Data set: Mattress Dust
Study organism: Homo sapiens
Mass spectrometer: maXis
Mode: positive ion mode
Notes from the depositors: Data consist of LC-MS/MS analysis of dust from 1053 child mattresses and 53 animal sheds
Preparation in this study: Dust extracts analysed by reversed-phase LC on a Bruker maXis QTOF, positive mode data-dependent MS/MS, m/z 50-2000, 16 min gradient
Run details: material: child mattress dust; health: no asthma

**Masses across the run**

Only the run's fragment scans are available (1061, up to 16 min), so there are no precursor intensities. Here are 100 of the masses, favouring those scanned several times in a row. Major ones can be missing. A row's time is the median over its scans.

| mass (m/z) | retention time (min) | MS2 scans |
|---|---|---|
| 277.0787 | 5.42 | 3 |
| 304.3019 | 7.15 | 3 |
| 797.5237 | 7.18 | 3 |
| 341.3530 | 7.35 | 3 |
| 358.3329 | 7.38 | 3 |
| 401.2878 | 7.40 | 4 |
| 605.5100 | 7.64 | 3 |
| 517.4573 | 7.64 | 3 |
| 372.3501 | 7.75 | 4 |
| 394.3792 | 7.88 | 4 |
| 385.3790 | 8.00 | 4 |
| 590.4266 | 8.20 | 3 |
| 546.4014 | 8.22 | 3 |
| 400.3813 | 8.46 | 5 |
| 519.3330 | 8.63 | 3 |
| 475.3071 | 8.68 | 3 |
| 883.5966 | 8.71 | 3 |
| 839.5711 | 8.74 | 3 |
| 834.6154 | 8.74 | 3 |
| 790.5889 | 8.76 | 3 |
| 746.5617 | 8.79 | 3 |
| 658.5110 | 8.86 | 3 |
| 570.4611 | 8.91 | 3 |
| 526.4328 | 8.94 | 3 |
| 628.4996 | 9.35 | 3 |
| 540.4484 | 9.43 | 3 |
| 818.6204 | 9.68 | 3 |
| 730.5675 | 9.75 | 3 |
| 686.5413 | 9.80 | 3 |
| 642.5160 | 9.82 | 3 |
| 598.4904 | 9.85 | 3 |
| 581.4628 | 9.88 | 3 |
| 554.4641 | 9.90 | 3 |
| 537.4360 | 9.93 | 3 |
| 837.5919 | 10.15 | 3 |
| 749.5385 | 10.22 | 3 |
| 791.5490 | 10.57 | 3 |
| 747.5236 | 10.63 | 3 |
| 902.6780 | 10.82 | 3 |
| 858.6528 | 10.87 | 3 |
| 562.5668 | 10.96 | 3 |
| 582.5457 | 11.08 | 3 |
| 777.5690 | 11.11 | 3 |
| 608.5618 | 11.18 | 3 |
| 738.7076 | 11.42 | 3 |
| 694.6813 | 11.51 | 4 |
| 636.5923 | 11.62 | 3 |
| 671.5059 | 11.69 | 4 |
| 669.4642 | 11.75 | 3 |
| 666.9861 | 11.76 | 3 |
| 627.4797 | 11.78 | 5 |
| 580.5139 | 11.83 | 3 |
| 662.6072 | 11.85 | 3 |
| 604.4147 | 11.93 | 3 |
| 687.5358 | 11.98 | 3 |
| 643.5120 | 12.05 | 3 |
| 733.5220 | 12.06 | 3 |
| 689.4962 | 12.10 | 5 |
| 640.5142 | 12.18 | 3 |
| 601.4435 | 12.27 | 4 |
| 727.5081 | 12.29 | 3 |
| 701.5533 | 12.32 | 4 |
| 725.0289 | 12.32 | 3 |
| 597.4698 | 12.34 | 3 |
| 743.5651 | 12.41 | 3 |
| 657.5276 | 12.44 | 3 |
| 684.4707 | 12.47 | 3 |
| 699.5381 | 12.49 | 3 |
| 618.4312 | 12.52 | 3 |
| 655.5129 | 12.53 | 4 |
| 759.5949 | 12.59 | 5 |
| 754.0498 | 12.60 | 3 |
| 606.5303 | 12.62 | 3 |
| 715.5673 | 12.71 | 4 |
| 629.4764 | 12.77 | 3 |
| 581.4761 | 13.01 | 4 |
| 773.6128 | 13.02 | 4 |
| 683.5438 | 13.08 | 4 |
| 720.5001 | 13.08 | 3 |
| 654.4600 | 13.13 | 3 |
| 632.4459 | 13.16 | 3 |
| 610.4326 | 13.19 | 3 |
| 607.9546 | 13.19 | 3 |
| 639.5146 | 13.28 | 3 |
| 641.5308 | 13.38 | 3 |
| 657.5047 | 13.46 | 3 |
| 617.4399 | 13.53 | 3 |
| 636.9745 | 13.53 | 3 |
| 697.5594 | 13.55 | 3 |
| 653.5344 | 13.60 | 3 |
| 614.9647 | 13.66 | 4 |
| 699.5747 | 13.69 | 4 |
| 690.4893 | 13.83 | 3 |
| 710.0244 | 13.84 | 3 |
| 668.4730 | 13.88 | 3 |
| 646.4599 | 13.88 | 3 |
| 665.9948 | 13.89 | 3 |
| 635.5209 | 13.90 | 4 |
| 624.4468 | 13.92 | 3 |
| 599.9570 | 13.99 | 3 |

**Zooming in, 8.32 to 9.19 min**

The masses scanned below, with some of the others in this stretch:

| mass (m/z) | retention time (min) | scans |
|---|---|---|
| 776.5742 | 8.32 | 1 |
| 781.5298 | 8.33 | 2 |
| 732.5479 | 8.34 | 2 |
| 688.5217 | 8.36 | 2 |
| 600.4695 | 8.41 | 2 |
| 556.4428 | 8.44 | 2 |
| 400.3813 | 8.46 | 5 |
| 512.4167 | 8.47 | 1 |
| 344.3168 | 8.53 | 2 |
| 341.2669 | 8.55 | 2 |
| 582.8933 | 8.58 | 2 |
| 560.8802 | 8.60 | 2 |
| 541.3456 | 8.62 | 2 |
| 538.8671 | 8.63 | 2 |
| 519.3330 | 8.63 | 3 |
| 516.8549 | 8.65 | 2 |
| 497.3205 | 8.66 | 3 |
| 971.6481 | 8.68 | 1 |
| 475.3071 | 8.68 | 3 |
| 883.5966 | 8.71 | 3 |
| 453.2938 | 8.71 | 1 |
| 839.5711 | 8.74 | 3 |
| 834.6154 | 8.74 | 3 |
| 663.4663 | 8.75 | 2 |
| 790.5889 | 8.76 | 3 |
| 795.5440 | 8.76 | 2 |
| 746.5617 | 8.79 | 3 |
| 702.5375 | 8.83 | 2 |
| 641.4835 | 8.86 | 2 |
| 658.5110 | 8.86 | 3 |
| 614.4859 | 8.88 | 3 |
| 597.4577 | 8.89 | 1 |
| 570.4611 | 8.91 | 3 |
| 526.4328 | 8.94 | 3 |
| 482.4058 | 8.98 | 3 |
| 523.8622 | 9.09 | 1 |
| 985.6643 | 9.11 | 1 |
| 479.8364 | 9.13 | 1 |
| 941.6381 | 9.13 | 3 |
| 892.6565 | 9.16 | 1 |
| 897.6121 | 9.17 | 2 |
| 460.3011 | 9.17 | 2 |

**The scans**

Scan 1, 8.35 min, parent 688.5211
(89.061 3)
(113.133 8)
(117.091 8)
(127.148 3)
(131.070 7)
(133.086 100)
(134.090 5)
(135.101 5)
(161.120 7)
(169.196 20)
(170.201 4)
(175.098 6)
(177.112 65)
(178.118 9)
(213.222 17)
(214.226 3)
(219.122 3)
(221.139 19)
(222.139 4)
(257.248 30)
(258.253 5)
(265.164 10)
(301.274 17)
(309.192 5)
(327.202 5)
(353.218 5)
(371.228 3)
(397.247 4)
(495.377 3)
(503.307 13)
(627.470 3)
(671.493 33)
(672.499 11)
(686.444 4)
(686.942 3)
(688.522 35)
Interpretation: Tentatively CCCCCCCCCCCCOCCOCCOCCOCCOCCOCCOCCOCCOCCOCCOCCO or a related isomer (C34H70O12, [M+NH4]+). Likely class: Organooxygen compounds.
Peak formulas, by exact mass: m/z 113.133 C8H17+ | m/z 117.091 C6H13O2+ | m/z 131.070 C6H11O3+ | m/z 133.086 C6H13O3+ | m/z 135.101 C6H15O3+ | m/z 169.196 C12H25+ | m/z 175.098 C8H15O4+ | m/z 177.112 C8H17O4+ | m/z 213.222 C14H29O+ | m/z 221.139 C10H21O5+ | m/z 257.248 C16H33O2+ | m/z 265.164 C12H25O6+ | m/z 301.274 C18H37O3+ | m/z 309.192 C14H29O7+ | m/z 327.202 C14H31O8+ | m/z 353.218 C16H33O8+ | m/z 503.307 C22H47O12+ | m/z 671.493 C34H71O12+ loss of NH3 | m/z 688.522 C34H74NO12+ precursor

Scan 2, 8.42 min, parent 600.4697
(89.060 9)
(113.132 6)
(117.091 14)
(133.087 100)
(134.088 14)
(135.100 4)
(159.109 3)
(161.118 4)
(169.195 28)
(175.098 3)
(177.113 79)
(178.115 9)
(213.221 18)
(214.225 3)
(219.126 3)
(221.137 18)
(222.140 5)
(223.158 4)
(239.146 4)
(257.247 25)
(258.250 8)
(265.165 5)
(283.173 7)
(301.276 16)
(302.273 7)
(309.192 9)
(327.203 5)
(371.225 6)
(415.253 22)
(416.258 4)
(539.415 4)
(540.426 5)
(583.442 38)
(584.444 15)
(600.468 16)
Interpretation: Tentatively Polidocanol, CCCCCCCCCCCCOCCOCCOCCOCCOCCOCCOCCOCCOCCO or a related isomer (C30H62O10, [M+NH4]+). Likely class: Organooxygen compounds.
Peak formulas, by exact mass: m/z 89.060 C4H9O2+ | m/z 113.132 C8H17+ | m/z 117.091 C6H13O2+ | m/z 133.087 C6H13O3+ | m/z 161.118 C8H17O3+ | m/z 169.195 C12H25+ | m/z 177.113 C8H17O4+ | m/z 213.221 C14H29O+ | m/z 221.137 C10H21O5+ | m/z 239.146 C10H23O6+ | m/z 257.247 C16H33O2+ | m/z 265.165 C12H25O6+ | m/z 283.173 C12H27O7+ | m/z 309.192 C14H29O7+ | m/z 327.203 C14H31O8+ | m/z 371.225 C16H35O9+ | m/z 415.253 C18H39O10+ | m/z 539.415 C28H59O9+ loss of C2H7NO | m/z 583.442 C30H63O10+ loss of NH3 | m/z 600.468 C30H66NO10+ precursor

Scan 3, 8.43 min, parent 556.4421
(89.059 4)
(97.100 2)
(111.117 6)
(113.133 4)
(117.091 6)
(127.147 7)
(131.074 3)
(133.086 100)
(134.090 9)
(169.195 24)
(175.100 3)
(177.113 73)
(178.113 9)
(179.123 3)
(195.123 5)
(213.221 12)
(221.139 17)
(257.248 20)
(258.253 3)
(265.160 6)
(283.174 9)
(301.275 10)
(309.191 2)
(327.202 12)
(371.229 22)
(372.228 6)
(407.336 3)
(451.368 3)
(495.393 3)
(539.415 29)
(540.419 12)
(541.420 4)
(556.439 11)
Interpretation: Tentatively Octaethylene glycol monododecyl ether, CCCCCCCCCCCCOCCOCCOCCOCCOCCOCCOCCOCCO or a related isomer (C28H58O9, [M+NH4]+). Likely class: Organooxygen compounds.
Peak formulas, by exact mass: m/z 111.117 C8H15+ | m/z 117.091 C6H13O2+ | m/z 127.147 C9H19+ | m/z 133.086 C6H13O3+ | m/z 169.195 C12H25+ | m/z 177.113 C8H17O4+ | m/z 195.123 C8H19O5+ | m/z 213.221 C14H29O+ | m/z 221.139 C10H21O5+ | m/z 257.248 C16H33O2+ | m/z 283.174 C12H27O7+ | m/z 301.275 C18H37O3+ | m/z 327.202 C14H31O8+ | m/z 371.229 C16H35O9+ | m/z 539.415 C28H59O9+ loss of NH3 | m/z 556.439 C28H62NO9+ precursor

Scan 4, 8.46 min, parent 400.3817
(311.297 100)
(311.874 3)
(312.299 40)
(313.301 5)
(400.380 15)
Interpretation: Tentatively 2-hydroxyethyl-dimethyl-(2-octadecanoyloxyethyl)azanium, CCCCCCCCCCCCCCCCCC(=O)OCC[N+](C)(C)CCO or a related isomer (C24H50NO3, [M]+).
Peak formulas, by exact mass: m/z 311.297 C20H39O2+ loss of C4H11NO | m/z 400.380 C24H50NO3+ precursor

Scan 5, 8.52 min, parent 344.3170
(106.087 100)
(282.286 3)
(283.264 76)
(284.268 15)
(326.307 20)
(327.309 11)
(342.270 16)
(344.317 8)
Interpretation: Likely N,N-bis(2-hydroxyethyl)hexadecanamide, CCCCCCCCCCCCCCCC(=O)N(CCO)CCO or a close isomer (C20H41NO3, [M+H]+). Likely class: Fatty Acyls.
Peak formulas, by exact mass: m/z 106.087 C4H12NO2+ | m/z 283.264 C18H35O2+ loss of C2H7NO | m/z 326.307 C20H40NO2+ loss of H2O | m/z 344.317 C20H42NO3+ precursor

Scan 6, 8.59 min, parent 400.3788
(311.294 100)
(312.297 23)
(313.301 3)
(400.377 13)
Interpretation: Tentatively 2-hydroxyethyl-dimethyl-(2-octadecanoyloxyethyl)azanium, CCCCCCCCCCCCCCCCCC(=O)OCC[N+](C)(C)CCO or a related isomer (C24H50NO3, [M]+).
Peak formulas, by exact mass: m/z 311.294 C20H39O2+ loss of C4H11NO | m/z 400.377 C24H50NO3+ precursor

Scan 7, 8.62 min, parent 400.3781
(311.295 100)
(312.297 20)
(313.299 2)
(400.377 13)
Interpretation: Tentatively 2-hydroxyethyl-dimethyl-(2-octadecanoyloxyethyl)azanium, CCCCCCCCCCCCCCCCCC(=O)OCC[N+](C)(C)CCO or a related isomer (C24H50NO3, [M]+).
Peak formulas, by exact mass: m/z 311.295 C20H39O2+ loss of C4H11NO | m/z 400.377 C24H50NO3+ precursor

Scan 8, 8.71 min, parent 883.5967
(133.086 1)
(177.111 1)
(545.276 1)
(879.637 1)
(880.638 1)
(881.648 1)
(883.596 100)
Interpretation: Best ion formula, uncertain: C43H88NaO16+. This ion alone may not settle the call.
Peak formulas, by exact mass: m/z 133.086 C6H13O3+ | m/z 177.111 C8H17O4+ | m/z 545.276 C23H45O14+ | m/z 883.596 C43H88NaO16+ precursor

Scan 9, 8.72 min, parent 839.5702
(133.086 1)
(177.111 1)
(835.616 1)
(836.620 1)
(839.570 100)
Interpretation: Best ion formula, uncertain: C41H84NaO15+. This scan alone may not settle the call.
Structure candidates for C41H84O15 [M+Na]+, most likely first: CCCCCCCCCCCCCOCCOCCOCCOCCOCCOCCOCCOCCOCCOCCOCCOCCOCCOCCO 29% | CC(C)CCCCCCCCCCOCCOCCOCCOCCOCCOCCOCCOCCOCCOCCOCCOCCOCCOCCO 3% | none of these 68%
Peak formulas, by exact mass: m/z 133.086 C6H13O3+ | m/z 177.111 C8H17O4+ | m/z 839.570 C41H84NaO15+ precursor

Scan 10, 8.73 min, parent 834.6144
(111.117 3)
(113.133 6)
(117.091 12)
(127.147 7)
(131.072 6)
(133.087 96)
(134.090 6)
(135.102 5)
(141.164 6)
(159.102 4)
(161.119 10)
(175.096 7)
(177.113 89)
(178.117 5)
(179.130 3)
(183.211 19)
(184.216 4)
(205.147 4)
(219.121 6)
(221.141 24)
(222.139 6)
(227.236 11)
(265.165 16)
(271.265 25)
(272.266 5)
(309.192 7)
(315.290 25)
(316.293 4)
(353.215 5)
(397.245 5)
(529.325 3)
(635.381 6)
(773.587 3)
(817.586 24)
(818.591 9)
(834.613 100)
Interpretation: Best ion formula, uncertain: C41H88NO15+.
Peak formulas, by exact mass: m/z 113.133 C8H17+ | m/z 117.091 C6H13O2+ | m/z 127.147 C9H19+ | m/z 131.072 C6H11O3+ | m/z 133.087 C6H13O3+ | m/z 135.102 C6H15O3+ | m/z 141.164 C10H21+ | m/z 159.102 C8H15O3+ | m/z 175.096 C8H15O4+ | m/z 177.113 C8H17O4+ | m/z 183.211 C13H27+ | m/z 219.121 C10H19O5+ | m/z 227.236 C15H31O+ | m/z 265.165 C12H25O6+ | m/z 271.265 C17H35O2+ | m/z 309.192 C14H29O7+ | m/z 315.290 C19H39O3+ | m/z 353.215 C16H33O8+ | m/z 397.245 C18H37O9+ | m/z 635.381 C28H59O15+ | m/z 817.586 C41H85O15+ loss of NH3 | m/z 834.613 C41H88NO15+ precursor

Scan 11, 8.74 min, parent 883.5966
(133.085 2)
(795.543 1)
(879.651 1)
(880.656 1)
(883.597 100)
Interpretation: Best ion formula, uncertain: C43H88NaO16+. This ion alone may not settle the call.
Peak formulas, by exact mass: m/z 133.085 C6H13O3+ | m/z 883.597 C43H88NaO16+ precursor

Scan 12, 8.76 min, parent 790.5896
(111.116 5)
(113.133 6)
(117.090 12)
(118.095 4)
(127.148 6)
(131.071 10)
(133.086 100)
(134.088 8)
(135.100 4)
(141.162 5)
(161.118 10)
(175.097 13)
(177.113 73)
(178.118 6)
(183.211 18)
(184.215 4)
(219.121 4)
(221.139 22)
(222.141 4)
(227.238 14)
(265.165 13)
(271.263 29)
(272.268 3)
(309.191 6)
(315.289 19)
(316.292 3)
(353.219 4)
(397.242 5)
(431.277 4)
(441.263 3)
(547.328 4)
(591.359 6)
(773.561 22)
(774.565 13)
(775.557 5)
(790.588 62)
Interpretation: Best ion formula, uncertain: C39H84NO14+.
Structure candidates for C39H80O14 [M+NH4]+, most likely first: CCCCCCCCCCCCCOCCOCCOCCOCCOCCOCCOCCOCCOCCOCCOCCOCCOCCO 22% | CC(C)CCCCCCCCCCOCCOCCOCCOCCOCCOCCOCCOCCOCCOCCOCCOCCOCCO 4% | none of these 74%
Peak formulas, by exact mass: m/z 111.116 C8H15+ | m/z 113.133 C8H17+ | m/z 117.090 C6H13O2+ | m/z 127.148 C9H19+ | m/z 131.071 C6H11O3+ | m/z 133.086 C6H13O3+ | m/z 161.118 C8H17O3+ | m/z 175.097 C8H15O4+ | m/z 177.113 C8H17O4+ | m/z 183.211 C13H27+ | m/z 221.139 C10H21O5+ | m/z 227.238 C15H31O+ | m/z 265.165 C12H25O6+ | m/z 271.263 C17H35O2+ | m/z 309.191 C14H29O7+ | m/z 315.289 C19H39O3+ | m/z 591.359 C26H55O14+ | m/z 773.561 C39H81O14+ loss of NH3 | m/z 774.565 C38H80NO14+ loss of CH4 | m/z 790.588 C39H84NO14+ precursor

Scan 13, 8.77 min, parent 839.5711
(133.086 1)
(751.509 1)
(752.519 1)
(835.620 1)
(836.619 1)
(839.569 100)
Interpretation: Best ion formula, uncertain: C41H84NaO15+. This scan alone may not settle the call.
Structure candidates for C41H84O15 [M+Na]+, most likely first: CCCCCCCCCCCCCOCCOCCOCCOCCOCCOCCOCCOCCOCCOCCOCCOCCOCCOCCO 29% | CC(C)CCCCCCCCCCOCCOCCOCCOCCOCCOCCOCCOCCOCCOCCOCCOCCOCCOCCO 3% | none of these 68%
Peak formulas, by exact mass: m/z 133.086 C6H13O3+ | m/z 751.509 C37H76NaO13+ loss of C4H8O2 | m/z 839.569 C41H84NaO15+ precursor

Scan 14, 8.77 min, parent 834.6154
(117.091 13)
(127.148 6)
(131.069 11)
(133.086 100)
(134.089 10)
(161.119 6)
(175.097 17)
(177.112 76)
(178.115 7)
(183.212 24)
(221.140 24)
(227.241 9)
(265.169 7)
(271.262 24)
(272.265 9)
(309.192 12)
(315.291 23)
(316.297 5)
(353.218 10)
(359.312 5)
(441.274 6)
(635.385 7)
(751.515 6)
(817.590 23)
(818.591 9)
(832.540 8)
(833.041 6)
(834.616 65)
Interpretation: Best ion formula, uncertain: C41H88NO15+.
Structure candidates for C41H84O15 [M+NH4]+, most likely first: CCCCCCCCCCCCCOCCOCCOCCOCCOCCOCCOCCOCCOCCOCCOCCOCCOCCOCCO 33% | CC(C)CCCCCCCCCCOCCOCCOCCOCCOCCOCCOCCOCCOCCOCCOCCOCCOCCOCCO 8% | none of these 59%
Peak formulas, by exact mass: m/z 117.091 C6H13O2+ | m/z 127.148 C9H19+ | m/z 131.069 C6H11O3+ | m/z 133.086 C6H13O3+ | m/z 161.119 C8H17O3+ | m/z 175.097 C8H15O4+ | m/z 177.112 C8H17O4+ | m/z 183.212 C13H27+ | m/z 221.140 C10H21O5+ | m/z 271.262 C17H35O2+ | m/z 309.192 C14H29O7+ | m/z 315.291 C19H39O3+ | m/z 353.218 C16H33O8+ | m/z 359.312 C21H43O4+ | m/z 635.385 C28H59O15+ | m/z 817.590 C41H85O15+ loss of NH3 | m/z 834.616 C41H88NO15+ precursor

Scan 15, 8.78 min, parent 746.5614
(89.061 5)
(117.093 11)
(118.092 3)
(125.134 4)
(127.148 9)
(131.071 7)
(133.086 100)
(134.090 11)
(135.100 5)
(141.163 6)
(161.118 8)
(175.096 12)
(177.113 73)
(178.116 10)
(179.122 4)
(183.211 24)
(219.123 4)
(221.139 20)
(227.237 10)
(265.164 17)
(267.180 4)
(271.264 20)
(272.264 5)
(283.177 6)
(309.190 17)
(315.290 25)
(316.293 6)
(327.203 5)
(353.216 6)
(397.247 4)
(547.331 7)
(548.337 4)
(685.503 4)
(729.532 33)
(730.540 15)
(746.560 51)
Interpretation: Best ion formula, uncertain: C37H80NO13+.
Structure candidates for C37H76O13 [M+NH4]+, most likely first: CCCCCCCCCCCCCOCCOCCOCCOCCOCCOCCOCCOCCOCCOCCOCCOCCO 28% | CC(C)CCCCCCCCCCOCCOCCOCCOCCOCCOCCOCCOCCOCCOCCOCCOCCO 4% | CCCCCCC(CCCCC)COCCOCCOCCOCCOCCOCCOCCOCCOCCOCCOCCOCCO 3% | none of these 65%
Peak formulas, by exact mass: m/z 89.061 C4H9O2+ | m/z 117.093 C6H13O2+ | m/z 127.148 C9H19+ | m/z 131.071 C6H11O3+ | m/z 133.086 C6H13O3+ | m/z 135.100 C6H15O3+ | m/z 141.163 C10H21+ | m/z 161.118 C8H17O3+ | m/z 175.096 C8H15O4+ | m/z 177.113 C8H17O4+ | m/z 183.211 C13H27+ | m/z 219.123 C10H19O5+ | m/z 221.139 C10H21O5+ | m/z 227.237 C15H31O+ | m/z 265.164 C12H25O6+ | m/z 271.264 C17H35O2+ | m/z 283.177 C12H27O7+ | m/z 309.190 C14H29O7+ | m/z 315.290 C19H39O3+ | m/z 327.203 C14H31O8+ | m/z 353.216 C16H33O8+ | m/z 547.331 C24H51O13+ | m/z 729.532 C37H77O13+ loss of NH3 | m/z 746.560 C37H80NO13+ precursor

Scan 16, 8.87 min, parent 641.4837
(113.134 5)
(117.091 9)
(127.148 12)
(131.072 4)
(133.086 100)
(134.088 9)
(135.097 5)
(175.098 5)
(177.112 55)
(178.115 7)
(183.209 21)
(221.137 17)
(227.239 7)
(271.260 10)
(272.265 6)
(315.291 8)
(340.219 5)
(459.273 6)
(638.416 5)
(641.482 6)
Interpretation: C33H69O11+; most likely C33H68O11 as [M+H]+. No structure assigned. Likely class: Organooxygen compounds.
Structure candidates for C33H68O11 [M+H]+, most likely first: C13-Alcohol-10-ethoxylate, CCCCCCCCCCCCCOCCOCCOCCOCCOCCOCCOCCOCCOCCOCCO 38% | CC(C)CCCCCCCCCCOCCOCCOCCOCCOCCOCCOCCOCCOCCOCCO 12% | none of these 50%
Peak formulas, by exact mass: m/z 113.134 C8H17+ | m/z 117.091 C6H13O2+ | m/z 127.148 C9H19+ | m/z 131.072 C6H11O3+ | m/z 133.086 C6H13O3+ | m/z 175.098 C8H15O4+ | m/z 177.112 C8H17O4+ | m/z 183.209 C13H27+ | m/z 221.137 C10H21O5+ | m/z 227.239 C15H31O+ | m/z 271.260 C17H35O2+ | m/z 315.291 C19H39O3+ | m/z 641.482 C33H69O11+ precursor

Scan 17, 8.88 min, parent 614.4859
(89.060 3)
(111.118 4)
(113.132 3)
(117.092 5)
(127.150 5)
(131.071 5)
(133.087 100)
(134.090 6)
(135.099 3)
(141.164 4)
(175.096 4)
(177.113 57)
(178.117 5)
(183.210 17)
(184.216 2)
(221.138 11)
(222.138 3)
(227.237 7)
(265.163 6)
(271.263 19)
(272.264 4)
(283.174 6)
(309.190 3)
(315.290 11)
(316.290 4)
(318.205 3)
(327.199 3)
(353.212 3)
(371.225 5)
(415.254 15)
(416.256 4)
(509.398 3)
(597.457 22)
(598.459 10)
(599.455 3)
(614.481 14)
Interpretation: Tentatively CCCCCCCCCCCCCOCCOCCOCCOCCOCCOCCOCCOCCOCCO or a related isomer (C31H64O10, [M+NH4]+). Likely class: Organooxygen compounds.
Structure candidates for C31H64O10 [M+NH4]+, most likely first: CCCCCCCCCCCCCOCCOCCOCCOCCOCCOCCOCCOCCOCCO 37% | CC(C)CCCCCCCCCCOCCOCCOCCOCCOCCOCCOCCOCCOCCO 6% | CCCCCCCCCCC(C)COCCOCCOCCOCCOCCOCCOCCOCCOCCO 4% | none of these 53%
Peak formulas, by exact mass: m/z 117.092 C6H13O2+ | m/z 127.150 C9H19+ | m/z 131.071 C6H11O3+ | m/z 133.087 C6H13O3+ | m/z 175.096 C8H15O4+ | m/z 177.113 C8H17O4+ | m/z 183.210 C13H27+ | m/z 221.138 C10H21O5+ | m/z 227.237 C15H31O+ | m/z 265.163 C12H25O6+ | m/z 271.263 C17H35O2+ | m/z 283.174 C12H27O7+ | m/z 315.290 C19H39O3+ | m/z 371.225 C16H35O9+ | m/z 415.254 C18H39O10+ | m/z 597.457 C31H65O10+ loss of NH3 | m/z 614.481 C31H68NO10+ precursor

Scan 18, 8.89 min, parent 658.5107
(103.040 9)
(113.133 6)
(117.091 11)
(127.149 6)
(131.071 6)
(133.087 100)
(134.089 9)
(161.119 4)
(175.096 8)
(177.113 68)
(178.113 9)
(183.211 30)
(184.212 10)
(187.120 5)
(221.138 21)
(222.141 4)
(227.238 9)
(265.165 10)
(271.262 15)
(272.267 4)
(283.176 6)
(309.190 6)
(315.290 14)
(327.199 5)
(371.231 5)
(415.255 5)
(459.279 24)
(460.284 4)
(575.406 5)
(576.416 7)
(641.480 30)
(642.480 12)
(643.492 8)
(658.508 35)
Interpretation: Appears at about the same time as scan 16, and the two masses fit one molecule, C33H68O11, as [M+H]+ there and [M+NH4]+ here. Tentatively C13-Alcohol-10-ethoxylate, CCCCCCCCCCCCCOCCOCCOCCOCCOCCOCCOCCOCCOCCOCCO or a related isomer (C33H68O11, [M+NH4]+). Likely class: Organooxygen compounds.
Structure candidates for C33H68O11 [M+NH4]+, most likely first: C13-Alcohol-10-ethoxylate, CCCCCCCCCCCCCOCCOCCOCCOCCOCCOCCOCCOCCOCCOCCO 41% | CC(C)CCCCCCCCCCOCCOCCOCCOCCOCCOCCOCCOCCOCCOCCO 4% | none of these 55%
Peak formulas, by exact mass: m/z 103.040 C4H7O3+ | m/z 113.133 C8H17+ | m/z 117.091 C6H13O2+ | m/z 127.149 C9H19+ | m/z 131.071 C6H11O3+ | m/z 133.087 C6H13O3+ | m/z 175.096 C8H15O4+ | m/z 177.113 C8H17O4+ | m/z 183.211 C13H27+ | m/z 221.138 C10H21O5+ | m/z 227.238 C15H31O+ | m/z 265.165 C12H25O6+ | m/z 271.262 C17H35O2+ | m/z 283.176 C12H27O7+ | m/z 309.190 C14H29O7+ | m/z 315.290 C19H39O3+ | m/z 371.231 C16H35O9+ | m/z 415.255 C18H39O10+ | m/z 459.279 C20H43O11+ | m/z 641.480 C33H69O11+ loss of NH3 | m/z 642.480 C32H68NO11+ loss of CH4 | m/z 658.508 C33H72NO11+ precursor

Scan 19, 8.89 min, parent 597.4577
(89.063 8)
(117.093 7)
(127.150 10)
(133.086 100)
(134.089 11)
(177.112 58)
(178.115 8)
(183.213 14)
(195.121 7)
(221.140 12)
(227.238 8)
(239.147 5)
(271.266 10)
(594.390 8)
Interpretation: Appears at about the same time as scan 17, and the two masses fit one molecule, C31H64O10, as [M+NH4]+ there and [M+H]+ here. That would make the ion C31H65O10+.
Structure candidates for C31H64O10 [M+H]+, most likely first: CCCCCCCCCCCCCOCCOCCOCCOCCOCCOCCOCCOCCOCCO 44% | CC(C)CCCCCCCCCCOCCOCCOCCOCCOCCOCCOCCOCCOCCO 6% | CCCCCCCCCCC(C)COCCOCCOCCOCCOCCOCCOCCOCCOCCO 3% | CCC(C)CCCCCCCCCOCCOCCOCCOCCOCCOCCOCCOCCOCCO (in silico) 3% | none of these 44%
Peak formulas, by exact mass: m/z 133.086 C6H13O3+ | m/z 177.112 C8H17O4+ | m/z 183.213 C13H27+ | m/z 195.121 C8H19O5+ | m/z 221.140 C10H21O5+ | m/z 227.238 C15H31O+ | m/z 239.147 C10H23O6+

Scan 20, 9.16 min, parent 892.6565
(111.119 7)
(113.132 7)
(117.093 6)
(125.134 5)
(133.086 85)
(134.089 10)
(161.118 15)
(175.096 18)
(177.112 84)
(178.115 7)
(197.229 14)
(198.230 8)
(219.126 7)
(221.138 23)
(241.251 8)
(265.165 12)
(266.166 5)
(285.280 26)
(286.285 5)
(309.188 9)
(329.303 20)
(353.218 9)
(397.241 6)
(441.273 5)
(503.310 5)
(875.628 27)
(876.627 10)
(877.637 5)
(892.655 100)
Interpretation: C44H94NO16+; most likely C44H90O16 as [M+NH4]+. No structure assigned. Likely class: Organooxygen compounds.
Structure candidates for C44H90O16 [M+NH4]+, most likely first: CCCCCCCCCCCCCCOCCOCCOCCOCCOCCOCCOCCOCCOCCOCCOCCOCCOCCOCCOCCO 14% | none of these 86%
Peak formulas, by exact mass: m/z 113.132 C8H17+ | m/z 125.134 C9H17+ | m/z 133.086 C6H13O3+ | m/z 161.118 C8H17O3+ | m/z 175.096 C8H15O4+ | m/z 177.112 C8H17O4+ | m/z 221.138 C10H21O5+ | m/z 241.251 C16H33O+ | m/z 265.165 C12H25O6+ | m/z 285.280 C18H37O2+ | m/z 329.303 C20H41O3+ | m/z 353.218 C16H33O8+ | m/z 503.310 C22H47O12+ | m/z 875.628 C44H91O16+ loss of NH3 | m/z 876.627 C43H90NO16+ loss of CH4 | m/z 892.655 C44H94NO16+ precursor

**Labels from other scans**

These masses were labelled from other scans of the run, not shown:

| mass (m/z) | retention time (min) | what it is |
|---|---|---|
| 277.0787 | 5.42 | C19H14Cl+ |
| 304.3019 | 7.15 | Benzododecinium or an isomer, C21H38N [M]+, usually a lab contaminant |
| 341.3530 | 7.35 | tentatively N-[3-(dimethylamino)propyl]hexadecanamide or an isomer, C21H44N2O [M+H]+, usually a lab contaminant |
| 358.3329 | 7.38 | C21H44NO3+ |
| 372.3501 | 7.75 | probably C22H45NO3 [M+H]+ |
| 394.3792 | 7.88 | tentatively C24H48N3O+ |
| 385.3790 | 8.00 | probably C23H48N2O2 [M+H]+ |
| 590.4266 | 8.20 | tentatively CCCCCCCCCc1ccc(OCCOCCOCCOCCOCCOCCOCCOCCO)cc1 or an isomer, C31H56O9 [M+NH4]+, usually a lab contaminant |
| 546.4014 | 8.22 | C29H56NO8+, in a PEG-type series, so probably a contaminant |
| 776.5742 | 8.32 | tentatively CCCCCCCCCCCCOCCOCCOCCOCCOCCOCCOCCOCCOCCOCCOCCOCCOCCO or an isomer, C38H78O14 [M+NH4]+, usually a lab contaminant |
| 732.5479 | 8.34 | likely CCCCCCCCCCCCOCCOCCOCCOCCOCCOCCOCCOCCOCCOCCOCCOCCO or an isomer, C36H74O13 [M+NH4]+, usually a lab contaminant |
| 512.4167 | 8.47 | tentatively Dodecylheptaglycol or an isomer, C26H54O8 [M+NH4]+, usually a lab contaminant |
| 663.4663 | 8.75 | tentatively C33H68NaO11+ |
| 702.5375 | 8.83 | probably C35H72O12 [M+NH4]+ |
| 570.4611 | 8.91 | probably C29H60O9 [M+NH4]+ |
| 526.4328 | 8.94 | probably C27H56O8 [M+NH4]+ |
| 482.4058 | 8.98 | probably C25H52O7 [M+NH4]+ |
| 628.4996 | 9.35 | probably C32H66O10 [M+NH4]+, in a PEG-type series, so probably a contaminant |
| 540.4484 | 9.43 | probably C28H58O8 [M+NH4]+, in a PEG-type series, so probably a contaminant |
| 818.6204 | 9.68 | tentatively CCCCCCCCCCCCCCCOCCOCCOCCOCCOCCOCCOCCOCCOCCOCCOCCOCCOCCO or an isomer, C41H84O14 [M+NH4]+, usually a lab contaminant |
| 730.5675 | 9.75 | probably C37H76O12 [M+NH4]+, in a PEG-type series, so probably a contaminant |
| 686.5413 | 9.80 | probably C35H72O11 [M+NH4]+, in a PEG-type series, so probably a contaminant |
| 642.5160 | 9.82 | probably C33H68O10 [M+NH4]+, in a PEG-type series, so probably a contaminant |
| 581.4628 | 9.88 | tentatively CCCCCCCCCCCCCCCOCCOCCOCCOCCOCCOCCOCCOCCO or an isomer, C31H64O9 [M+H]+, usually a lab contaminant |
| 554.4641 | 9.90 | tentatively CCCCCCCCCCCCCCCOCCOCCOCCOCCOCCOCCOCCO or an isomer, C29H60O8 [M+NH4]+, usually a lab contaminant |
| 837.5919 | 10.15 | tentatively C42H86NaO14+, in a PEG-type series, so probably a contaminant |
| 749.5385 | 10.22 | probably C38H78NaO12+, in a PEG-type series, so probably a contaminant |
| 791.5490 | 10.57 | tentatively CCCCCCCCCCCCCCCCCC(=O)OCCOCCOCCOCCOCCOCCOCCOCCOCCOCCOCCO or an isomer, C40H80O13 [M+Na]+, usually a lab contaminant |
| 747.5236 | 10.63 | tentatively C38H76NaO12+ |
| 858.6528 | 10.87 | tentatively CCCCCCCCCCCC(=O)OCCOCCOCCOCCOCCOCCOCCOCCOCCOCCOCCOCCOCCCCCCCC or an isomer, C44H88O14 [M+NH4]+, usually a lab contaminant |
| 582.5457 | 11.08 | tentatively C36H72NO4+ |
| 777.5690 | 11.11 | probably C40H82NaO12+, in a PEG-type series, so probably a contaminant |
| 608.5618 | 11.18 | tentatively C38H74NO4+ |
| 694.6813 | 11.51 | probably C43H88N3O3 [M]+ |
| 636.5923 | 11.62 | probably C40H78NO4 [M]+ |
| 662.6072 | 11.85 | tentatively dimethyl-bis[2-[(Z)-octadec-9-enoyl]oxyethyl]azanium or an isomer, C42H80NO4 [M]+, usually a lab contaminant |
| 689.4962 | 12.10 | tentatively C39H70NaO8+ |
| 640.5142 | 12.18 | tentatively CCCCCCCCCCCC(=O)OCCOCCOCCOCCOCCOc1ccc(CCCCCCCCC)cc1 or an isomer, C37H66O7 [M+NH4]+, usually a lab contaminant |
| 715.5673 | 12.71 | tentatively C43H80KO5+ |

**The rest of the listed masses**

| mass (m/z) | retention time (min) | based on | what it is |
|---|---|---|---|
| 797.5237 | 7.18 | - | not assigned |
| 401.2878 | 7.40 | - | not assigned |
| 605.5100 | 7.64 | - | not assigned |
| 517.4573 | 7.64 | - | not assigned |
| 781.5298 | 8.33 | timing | probably [M+Na]+ of the molecule that gives 776.5742 (C38H78O14), usually a lab contaminant |
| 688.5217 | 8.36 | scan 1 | tentatively CCCCCCCCCCCCOCCOCCOCCOCCOCCOCCOCCOCCOCCOCCOCCO or an isomer, C34H70O12 [M+NH4]+, usually a lab contaminant |
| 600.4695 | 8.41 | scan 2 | tentatively Polidocanol or an isomer, C30H62O10 [M+NH4]+, usually a lab contaminant |
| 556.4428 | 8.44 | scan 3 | tentatively Octaethylene glycol monododecyl ether or an isomer, C28H58O9 [M+NH4]+, usually a lab contaminant |
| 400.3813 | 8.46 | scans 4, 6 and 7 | tentatively 2-hydroxyethyl-dimethyl-(2-octadecanoyloxyethyl)azanium or an isomer, C24H50NO3 [M]+, usually a lab contaminant |
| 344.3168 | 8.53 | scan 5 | likely N,N-bis(2-hydroxyethyl)hexadecanamide or an isomer, C20H41NO3 [M+H]+, usually a lab contaminant |
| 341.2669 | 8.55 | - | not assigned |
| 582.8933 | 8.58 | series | probably a PEG-type polymer or detergent, one of a series 44.026 Da apart in neutral mass |
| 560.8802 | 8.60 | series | probably a PEG-type polymer or detergent, one of a series 44.026 Da apart in neutral mass |
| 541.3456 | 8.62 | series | probably a PEG-type polymer or detergent, one of a series 44.026 Da apart in neutral mass |
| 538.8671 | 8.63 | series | probably a PEG-type polymer or detergent, one of a series 44.026 Da apart in neutral mass |
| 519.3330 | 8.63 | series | probably a PEG-type polymer or detergent, one of a series 44.026 Da apart in neutral mass |
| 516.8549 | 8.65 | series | probably a PEG-type polymer or detergent, one of a series 44.026 Da apart in neutral mass |
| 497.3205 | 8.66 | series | probably a PEG-type polymer or detergent, one of a series 44.026 Da apart in neutral mass |
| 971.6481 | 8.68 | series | probably a PEG-type polymer or detergent, one of a series 44.026 Da apart in neutral mass |
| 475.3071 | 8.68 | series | probably a PEG-type polymer or detergent, one of a series 44.026 Da apart in neutral mass |
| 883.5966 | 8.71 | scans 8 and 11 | tentatively C43H88NaO16+, in a PEG-type series, so probably a contaminant |
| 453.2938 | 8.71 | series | probably a PEG-type polymer or detergent, one of a series 44.026 Da apart in neutral mass |
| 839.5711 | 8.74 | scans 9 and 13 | tentatively C41H84NaO15+, in a PEG-type series, so probably a contaminant |
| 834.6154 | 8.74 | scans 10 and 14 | tentatively C41H88NO15+ |
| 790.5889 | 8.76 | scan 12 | tentatively C39H84NO14+ |
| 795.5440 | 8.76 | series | probably a PEG-type polymer or detergent, one of a series 44.026 Da apart in neutral mass |
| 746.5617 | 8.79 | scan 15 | tentatively C37H80NO13+ |
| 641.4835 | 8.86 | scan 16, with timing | probably [M+H]+ of the molecule that gives 658.5110 (tentatively C13-Alcohol-10-ethoxylate or an isomer), usually a lab contaminant |
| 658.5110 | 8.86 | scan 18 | tentatively C13-Alcohol-10-ethoxylate or an isomer, C33H68O11 [M+NH4]+, usually a lab contaminant |
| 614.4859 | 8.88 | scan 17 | tentatively CCCCCCCCCCCCCOCCOCCOCCOCCOCCOCCOCCOCCOCCO or an isomer, C31H64O10 [M+NH4]+, usually a lab contaminant |
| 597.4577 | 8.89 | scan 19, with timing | probably [M+H]+ of the molecule that gives 614.4859 (tentatively CCCCCCCCCCCCCOCCOCCOCCOCCOCCOCCOCCOCCOCCO or an isomer), usually a lab contaminant |
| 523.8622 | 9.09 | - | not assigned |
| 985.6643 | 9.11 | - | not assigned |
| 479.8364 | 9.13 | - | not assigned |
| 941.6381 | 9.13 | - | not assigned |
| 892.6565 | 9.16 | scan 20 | probably C44H90O16 [M+NH4]+, in a PEG-type series, so probably a contaminant |
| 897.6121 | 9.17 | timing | probably [M+Na]+ of the molecule that gives 892.6565 (C44H90O16), in a PEG-type series, so probably a contaminant |
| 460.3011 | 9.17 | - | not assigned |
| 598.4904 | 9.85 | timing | probably [M+NH4]+ of the molecule that gives 581.4628 (tentatively CCCCCCCCCCCCCCCOCCOCCOCCOCCOCCOCCOCCOCCO or an isomer), usually a lab contaminant |
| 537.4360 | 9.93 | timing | probably [M+H]+ of the molecule that gives 554.4641 (tentatively CCCCCCCCCCCCCCCOCCOCCOCCOCCOCCOCCOCCO or an isomer), usually a lab contaminant |
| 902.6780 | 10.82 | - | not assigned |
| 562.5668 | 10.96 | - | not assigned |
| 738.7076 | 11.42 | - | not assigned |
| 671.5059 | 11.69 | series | probably a PEG-type polymer or detergent, one of a series 44.026 Da apart in neutral mass |
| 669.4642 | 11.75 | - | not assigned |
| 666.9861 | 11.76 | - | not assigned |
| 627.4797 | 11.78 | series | probably a PEG-type polymer or detergent, one of a series 44.026 Da apart in neutral mass |
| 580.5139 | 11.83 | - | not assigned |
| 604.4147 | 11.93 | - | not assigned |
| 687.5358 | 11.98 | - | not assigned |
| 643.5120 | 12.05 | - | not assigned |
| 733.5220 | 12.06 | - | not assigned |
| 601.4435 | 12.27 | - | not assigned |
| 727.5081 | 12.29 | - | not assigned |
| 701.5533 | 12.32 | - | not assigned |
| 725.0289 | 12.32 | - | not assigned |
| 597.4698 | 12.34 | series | probably a PEG-type polymer or detergent, one of a series 44.026 Da apart in neutral mass |
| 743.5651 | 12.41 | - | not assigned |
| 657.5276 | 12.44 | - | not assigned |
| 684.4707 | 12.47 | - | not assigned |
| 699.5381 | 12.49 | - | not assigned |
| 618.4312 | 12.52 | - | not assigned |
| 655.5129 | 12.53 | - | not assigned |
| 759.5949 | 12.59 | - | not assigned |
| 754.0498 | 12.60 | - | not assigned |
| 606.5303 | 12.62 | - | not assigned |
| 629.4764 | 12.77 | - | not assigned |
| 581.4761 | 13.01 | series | probably a PEG-type polymer or detergent, one of a series 44.026 Da apart in neutral mass |
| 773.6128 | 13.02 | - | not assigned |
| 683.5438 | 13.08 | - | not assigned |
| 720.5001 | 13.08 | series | probably a PEG-type polymer or detergent, one of a series 44.026 Da apart in neutral mass |
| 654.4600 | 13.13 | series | probably a PEG-type polymer or detergent, one of a series 44.026 Da apart in neutral mass |
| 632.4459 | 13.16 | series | probably a PEG-type polymer or detergent, one of a series 44.026 Da apart in neutral mass |
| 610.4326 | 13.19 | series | probably a PEG-type polymer or detergent, one of a series 44.026 Da apart in neutral mass |
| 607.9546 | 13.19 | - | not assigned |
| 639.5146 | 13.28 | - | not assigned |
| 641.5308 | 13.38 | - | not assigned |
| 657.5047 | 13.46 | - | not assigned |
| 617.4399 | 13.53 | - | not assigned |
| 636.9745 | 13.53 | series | probably a PEG-type polymer or detergent, one of a series 44.026 Da apart in neutral mass |
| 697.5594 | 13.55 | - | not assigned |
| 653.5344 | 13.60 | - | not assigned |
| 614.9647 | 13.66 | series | probably a PEG-type polymer or detergent, one of a series 44.026 Da apart in neutral mass |
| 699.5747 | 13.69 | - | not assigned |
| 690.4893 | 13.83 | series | probably a PEG-type polymer or detergent, one of a series 44.026 Da apart in neutral mass |
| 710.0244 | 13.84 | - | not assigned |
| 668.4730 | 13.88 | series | probably a PEG-type polymer or detergent, one of a series 44.026 Da apart in neutral mass |
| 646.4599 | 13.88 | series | probably a PEG-type polymer or detergent, one of a series 44.026 Da apart in neutral mass |
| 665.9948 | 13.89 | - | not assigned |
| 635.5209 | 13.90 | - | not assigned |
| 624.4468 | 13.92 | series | probably a PEG-type polymer or detergent, one of a series 44.026 Da apart in neutral mass |
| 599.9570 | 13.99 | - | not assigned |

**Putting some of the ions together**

- At 8.32 min, 2 masses probably come from one molecule, tentatively CCCCCCCCCCCCOCCOCCOCCOCCOCCOCCOCCOCCOCCOCCOCCOCCOCCO or an isomer (C38H78O14), usually a lab contaminant: 776.5742 [M+NH4]+ and 781.5298 [M+Na]+.
- At 8.86 min, 2 masses probably come from one molecule, tentatively C13-Alcohol-10-ethoxylate or an isomer (C33H68O11), usually a lab contaminant: 658.5110 [M+NH4]+ and 641.4835 [M+H]+.
- At 8.88 min, 2 masses probably come from one molecule, tentatively CCCCCCCCCCCCCOCCOCCOCCOCCOCCOCCOCCOCCOCCO or an isomer (C31H64O10), usually a lab contaminant: 614.4859 [M+NH4]+ and 597.4577 [M+H]+.
- At 9.16 min, 2 masses probably come from one molecule, C44H90O16, in a PEG-type series, so probably a contaminant: 892.6565 [M+NH4]+ and 897.6121 [M+Na]+.
- At 9.88 min, 2 masses probably come from one molecule, tentatively CCCCCCCCCCCCCCCOCCOCCOCCOCCOCCOCCOCCOCCO or an isomer (C31H64O9), usually a lab contaminant: 581.4628 [M+H]+ and 598.4904 [M+NH4]+.
- At 9.90 min, 2 masses probably come from one molecule, tentatively CCCCCCCCCCCCCCCOCCOCCOCCOCCOCCOCCOCCO or an isomer (C29H60O8), usually a lab contaminant: 554.4641 [M+NH4]+ and 537.4360 [M+H]+.